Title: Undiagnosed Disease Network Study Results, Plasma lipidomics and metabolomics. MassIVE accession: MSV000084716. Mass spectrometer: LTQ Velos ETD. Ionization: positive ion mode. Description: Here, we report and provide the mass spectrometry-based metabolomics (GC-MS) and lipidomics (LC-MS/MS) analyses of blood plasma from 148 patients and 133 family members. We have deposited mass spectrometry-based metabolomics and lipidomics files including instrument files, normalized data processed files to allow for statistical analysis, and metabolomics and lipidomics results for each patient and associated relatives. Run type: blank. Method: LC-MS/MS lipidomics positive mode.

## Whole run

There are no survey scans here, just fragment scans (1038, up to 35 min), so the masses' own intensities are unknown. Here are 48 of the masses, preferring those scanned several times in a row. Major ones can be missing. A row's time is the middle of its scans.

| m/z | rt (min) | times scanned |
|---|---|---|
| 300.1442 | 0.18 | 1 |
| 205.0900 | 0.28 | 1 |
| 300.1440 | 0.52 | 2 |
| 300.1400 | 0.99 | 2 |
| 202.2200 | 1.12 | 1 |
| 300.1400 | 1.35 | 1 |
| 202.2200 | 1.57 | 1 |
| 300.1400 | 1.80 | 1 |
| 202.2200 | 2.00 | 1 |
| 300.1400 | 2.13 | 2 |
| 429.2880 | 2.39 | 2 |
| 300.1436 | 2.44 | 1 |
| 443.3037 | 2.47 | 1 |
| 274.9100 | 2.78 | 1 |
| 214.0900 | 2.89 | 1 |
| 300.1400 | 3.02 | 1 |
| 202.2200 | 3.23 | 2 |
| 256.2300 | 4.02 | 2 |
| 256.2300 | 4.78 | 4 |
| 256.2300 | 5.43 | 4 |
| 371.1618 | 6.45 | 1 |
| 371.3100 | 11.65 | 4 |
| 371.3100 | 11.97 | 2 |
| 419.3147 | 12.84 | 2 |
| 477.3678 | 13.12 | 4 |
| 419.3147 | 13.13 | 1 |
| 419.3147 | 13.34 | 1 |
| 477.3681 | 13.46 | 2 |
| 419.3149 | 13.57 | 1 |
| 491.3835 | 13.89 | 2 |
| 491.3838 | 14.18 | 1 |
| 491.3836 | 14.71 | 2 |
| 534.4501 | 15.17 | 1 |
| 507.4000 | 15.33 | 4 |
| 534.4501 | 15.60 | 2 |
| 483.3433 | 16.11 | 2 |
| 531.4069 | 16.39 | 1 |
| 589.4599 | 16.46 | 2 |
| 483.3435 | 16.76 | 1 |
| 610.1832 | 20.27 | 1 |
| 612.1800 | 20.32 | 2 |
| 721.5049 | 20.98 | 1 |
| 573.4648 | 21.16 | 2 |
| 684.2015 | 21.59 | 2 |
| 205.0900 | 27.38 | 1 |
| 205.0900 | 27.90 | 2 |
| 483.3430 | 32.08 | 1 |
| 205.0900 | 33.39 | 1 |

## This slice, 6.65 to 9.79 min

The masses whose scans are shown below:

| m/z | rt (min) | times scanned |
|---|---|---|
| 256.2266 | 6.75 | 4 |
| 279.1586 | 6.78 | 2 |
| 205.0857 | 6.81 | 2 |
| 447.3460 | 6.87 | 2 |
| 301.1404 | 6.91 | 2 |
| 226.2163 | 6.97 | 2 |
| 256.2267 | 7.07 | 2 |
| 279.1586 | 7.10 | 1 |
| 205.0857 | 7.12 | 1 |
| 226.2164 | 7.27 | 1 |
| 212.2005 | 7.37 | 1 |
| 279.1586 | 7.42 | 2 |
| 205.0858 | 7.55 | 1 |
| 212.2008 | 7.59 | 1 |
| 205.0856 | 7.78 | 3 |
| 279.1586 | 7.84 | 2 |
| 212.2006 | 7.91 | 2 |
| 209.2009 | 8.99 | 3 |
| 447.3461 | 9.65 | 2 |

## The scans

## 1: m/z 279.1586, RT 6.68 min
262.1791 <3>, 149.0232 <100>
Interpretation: Ion C16H23O4+, likely [M+H]+ of C16H22O4; structure open. Likely class: Benzene and substituted derivatives.
Annotated peaks:
- 149.0232 C8H5O3+ (C8H18O lost)
Possible structures for C16H22O4 [M+H]+ (probability):
- Dibutyl phthalate, CCCCOC(=O)c1ccccc1C(=O)OCCCC: 26%
- Diisobutyl phthalate, CC(C)COC(=O)c1ccccc1C(=O)OCC(C)C: 5%
- Octyl hydrogen phthalate, CCCCCCCCOC(=O)c1ccccc1C(=O)O: 4%
- not listed: 65%

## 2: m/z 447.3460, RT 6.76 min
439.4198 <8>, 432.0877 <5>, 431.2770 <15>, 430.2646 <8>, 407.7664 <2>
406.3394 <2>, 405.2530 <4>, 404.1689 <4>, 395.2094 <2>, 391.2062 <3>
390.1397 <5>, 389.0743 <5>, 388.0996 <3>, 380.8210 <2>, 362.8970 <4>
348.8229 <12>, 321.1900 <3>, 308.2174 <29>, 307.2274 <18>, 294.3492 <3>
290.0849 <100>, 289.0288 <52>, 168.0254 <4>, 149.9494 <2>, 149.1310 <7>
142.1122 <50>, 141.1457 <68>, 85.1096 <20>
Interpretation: Ion formula probably C28H47O4+. Some main peaks are unassigned, so the spectrum may be mixed.

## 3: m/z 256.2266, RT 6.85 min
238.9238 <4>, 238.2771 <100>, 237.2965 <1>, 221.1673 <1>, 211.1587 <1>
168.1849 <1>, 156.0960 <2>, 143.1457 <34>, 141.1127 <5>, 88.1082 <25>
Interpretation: Ion formula probably C15H30NO2+. This scan alone may not settle the call. Some main peaks are unassigned, so the spectrum may be mixed.

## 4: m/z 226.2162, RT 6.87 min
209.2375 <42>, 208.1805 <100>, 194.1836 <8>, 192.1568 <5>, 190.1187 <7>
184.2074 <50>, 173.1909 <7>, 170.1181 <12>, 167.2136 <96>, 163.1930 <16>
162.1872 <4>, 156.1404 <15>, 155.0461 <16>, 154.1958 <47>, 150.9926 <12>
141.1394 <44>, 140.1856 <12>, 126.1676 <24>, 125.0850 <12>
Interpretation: Ion formula probably C14H28NO+. Some main peaks are unassigned, so the spectrum may be mixed.

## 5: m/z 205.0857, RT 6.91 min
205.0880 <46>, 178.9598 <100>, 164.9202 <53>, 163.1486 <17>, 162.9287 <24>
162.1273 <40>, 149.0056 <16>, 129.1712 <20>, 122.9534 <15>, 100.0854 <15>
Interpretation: Likely inorganic or metal-containing ion.

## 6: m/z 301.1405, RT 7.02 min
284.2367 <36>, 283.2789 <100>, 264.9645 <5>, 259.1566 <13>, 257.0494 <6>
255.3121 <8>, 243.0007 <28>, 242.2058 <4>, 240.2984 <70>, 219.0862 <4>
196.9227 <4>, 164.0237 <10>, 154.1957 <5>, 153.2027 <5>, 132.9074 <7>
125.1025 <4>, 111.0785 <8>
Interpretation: Ion formula probably C16H22NaO4+. This scan alone may not settle the call. Some main peaks are unassigned, so the spectrum may be mixed.

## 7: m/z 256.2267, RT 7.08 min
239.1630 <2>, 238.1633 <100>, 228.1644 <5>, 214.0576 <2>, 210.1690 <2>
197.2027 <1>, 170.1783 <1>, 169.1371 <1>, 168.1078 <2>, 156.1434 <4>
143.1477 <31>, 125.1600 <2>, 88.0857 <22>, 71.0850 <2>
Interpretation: Ion formula probably C15H30NO2+. This scan alone may not settle the call. Some main peaks are unassigned, so the spectrum may be mixed.

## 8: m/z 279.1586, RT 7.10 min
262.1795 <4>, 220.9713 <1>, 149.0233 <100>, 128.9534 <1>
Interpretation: Ion C16H23O4+, likely [M+H]+ of C16H22O4; structure open. Likely class: Benzene and substituted derivatives.
Annotated peaks:
- 149.0233 C8H5O3+ (C8H18O lost)

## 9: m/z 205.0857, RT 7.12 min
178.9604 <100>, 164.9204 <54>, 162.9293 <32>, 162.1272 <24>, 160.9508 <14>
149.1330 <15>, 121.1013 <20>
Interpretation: Likely inorganic or metal-containing ion.

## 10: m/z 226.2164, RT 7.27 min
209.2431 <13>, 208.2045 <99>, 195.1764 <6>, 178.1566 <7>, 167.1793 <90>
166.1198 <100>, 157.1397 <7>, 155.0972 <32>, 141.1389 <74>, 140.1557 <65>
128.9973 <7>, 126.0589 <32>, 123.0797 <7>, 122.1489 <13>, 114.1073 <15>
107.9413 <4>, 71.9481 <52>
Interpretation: Ion formula probably C14H28NO+. Some main peaks are unassigned, so the spectrum may be mixed.

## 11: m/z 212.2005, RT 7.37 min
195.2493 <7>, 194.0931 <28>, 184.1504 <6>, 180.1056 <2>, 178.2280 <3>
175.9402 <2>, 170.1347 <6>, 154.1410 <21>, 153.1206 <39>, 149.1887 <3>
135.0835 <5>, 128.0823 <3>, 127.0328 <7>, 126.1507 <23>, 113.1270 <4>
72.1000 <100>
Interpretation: Ion formula probably C13H26NO+. Some main peaks are unassigned, so the spectrum may be mixed.

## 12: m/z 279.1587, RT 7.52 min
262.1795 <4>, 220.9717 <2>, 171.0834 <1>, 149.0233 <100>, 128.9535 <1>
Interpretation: Ion C16H23O4+, likely [M+H]+ of C16H22O4; structure open. Likely class: Benzene and substituted derivatives.
Annotated peaks:
- 149.0233 C8H5O3+ (C8H18O lost)

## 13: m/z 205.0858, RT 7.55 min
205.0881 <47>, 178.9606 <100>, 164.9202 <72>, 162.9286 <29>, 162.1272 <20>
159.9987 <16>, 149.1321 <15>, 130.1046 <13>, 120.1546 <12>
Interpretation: Likely inorganic or metal-containing ion.

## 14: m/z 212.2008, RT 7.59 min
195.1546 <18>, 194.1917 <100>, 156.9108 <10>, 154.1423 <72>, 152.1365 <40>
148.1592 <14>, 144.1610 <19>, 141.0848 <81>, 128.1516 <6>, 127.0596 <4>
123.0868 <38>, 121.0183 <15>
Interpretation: Ion formula probably C13H26NO+. Some main peaks are unassigned, so the spectrum may be mixed.

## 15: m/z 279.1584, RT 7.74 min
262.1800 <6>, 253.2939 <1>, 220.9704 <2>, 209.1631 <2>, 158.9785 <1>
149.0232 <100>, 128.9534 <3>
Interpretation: Ion C16H23O4+, likely [M+H]+ of C16H22O4; structure open. Likely class: Benzene and substituted derivatives.
Annotated peaks:
- 149.0232 C8H5O3+ (C8H18O lost)

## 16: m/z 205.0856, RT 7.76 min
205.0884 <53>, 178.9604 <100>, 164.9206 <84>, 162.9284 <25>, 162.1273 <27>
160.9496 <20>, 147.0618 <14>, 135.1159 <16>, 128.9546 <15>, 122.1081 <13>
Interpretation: Likely inorganic or metal-containing ion.

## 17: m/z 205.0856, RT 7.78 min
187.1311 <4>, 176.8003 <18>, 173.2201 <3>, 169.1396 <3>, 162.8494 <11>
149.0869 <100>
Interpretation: Ion formula probably C12H13O3+. This scan alone may not settle the call. Some main peaks are unassigned, so the spectrum may be mixed.

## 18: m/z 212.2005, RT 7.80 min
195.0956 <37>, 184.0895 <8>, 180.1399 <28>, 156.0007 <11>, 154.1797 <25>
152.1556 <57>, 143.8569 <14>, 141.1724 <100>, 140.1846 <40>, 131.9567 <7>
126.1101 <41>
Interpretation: Ion formula probably C13H26NO+. Some main peaks are unassigned, so the spectrum may be mixed.

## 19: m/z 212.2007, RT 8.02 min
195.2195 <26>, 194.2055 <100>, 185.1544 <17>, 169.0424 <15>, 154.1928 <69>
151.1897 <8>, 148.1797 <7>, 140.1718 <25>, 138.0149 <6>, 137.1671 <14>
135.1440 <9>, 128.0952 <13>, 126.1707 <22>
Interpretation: Ion formula probably C13H26NO+. Some main peaks are unassigned, so the spectrum may be mixed.

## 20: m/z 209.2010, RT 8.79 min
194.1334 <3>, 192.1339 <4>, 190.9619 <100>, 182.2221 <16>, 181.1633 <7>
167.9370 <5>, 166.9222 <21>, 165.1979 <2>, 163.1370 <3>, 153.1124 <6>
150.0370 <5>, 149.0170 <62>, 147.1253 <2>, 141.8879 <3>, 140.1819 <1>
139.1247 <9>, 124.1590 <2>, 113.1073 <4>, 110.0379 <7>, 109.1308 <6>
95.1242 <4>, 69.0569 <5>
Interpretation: Ion formula C13H25N2+; adduct and structure open. This scan alone may not settle the call. Some main peaks are unassigned, so the spectrum may be mixed.

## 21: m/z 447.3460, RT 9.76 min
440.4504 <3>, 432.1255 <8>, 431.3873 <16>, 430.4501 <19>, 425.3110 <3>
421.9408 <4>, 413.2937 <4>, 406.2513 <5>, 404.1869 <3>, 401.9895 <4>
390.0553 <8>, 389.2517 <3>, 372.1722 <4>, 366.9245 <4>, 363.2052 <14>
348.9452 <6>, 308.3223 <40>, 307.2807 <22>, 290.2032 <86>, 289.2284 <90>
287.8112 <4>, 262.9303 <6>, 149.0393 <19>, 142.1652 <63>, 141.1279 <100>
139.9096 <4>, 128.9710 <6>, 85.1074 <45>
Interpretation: Ion formula probably C28H47O4+. Some main peaks are unassigned, so the spectrum may be mixed.

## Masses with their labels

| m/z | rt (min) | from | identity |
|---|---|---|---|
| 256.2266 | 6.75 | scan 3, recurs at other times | tentatively C15H30NO2+ (the spectrum may be mixed) (perhaps background, or a peak's tail) |
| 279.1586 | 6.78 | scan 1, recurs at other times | probably C16H22O4 [M+H]+ (perhaps background, or a peak's tail) |
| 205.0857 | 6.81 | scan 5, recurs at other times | probably an inorganic or metal-containing ion (perhaps background, or a peak's tail) |
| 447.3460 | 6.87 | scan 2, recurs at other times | tentatively C28H47O4+ (the spectrum may be mixed) (perhaps background, or a peak's tail) |
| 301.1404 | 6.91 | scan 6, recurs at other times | tentatively C16H22NaO4+ (the spectrum may be mixed) (perhaps background, or a peak's tail) |
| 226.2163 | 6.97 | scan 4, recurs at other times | tentatively C14H28NO+ (the spectrum may be mixed) (perhaps background, or a peak's tail) |
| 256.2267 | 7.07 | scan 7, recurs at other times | tentatively C15H30NO2+ (the spectrum may be mixed) (perhaps background, or a peak's tail) |
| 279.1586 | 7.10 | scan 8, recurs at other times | probably C16H22O4 [M+H]+ (perhaps background, or a peak's tail) |
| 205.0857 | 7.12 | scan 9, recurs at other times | probably an inorganic or metal-containing ion (perhaps background, or a peak's tail) |
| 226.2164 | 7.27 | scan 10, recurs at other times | tentatively C14H28NO+ (the spectrum may be mixed) (perhaps background, or a peak's tail) |
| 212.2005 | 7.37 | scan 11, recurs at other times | tentatively C13H26NO+ (the spectrum may be mixed) (perhaps background, or a peak's tail) |
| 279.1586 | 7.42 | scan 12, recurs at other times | probably C16H22O4 [M+H]+ (perhaps background, or a peak's tail) |
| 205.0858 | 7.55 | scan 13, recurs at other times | probably an inorganic or metal-containing ion (perhaps background, or a peak's tail) |
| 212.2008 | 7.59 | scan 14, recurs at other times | tentatively C13H26NO+ (the spectrum may be mixed) (perhaps background, or a peak's tail) |
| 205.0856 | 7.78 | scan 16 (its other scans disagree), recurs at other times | probably an inorganic or metal-containing ion (perhaps background, or a peak's tail) |
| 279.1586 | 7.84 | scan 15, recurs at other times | probably C16H22O4 [M+H]+ (perhaps background, or a peak's tail) |
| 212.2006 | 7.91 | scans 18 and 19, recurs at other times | tentatively C13H26NO+ (the spectrum may be mixed) (perhaps background, or a peak's tail) |
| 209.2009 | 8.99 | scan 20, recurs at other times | probably C13H25N2+ (the spectrum may be mixed) (perhaps background, or a peak's tail) |
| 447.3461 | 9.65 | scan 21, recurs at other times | tentatively C28H47O4+ (the spectrum may be mixed) (perhaps background, or a peak's tail) |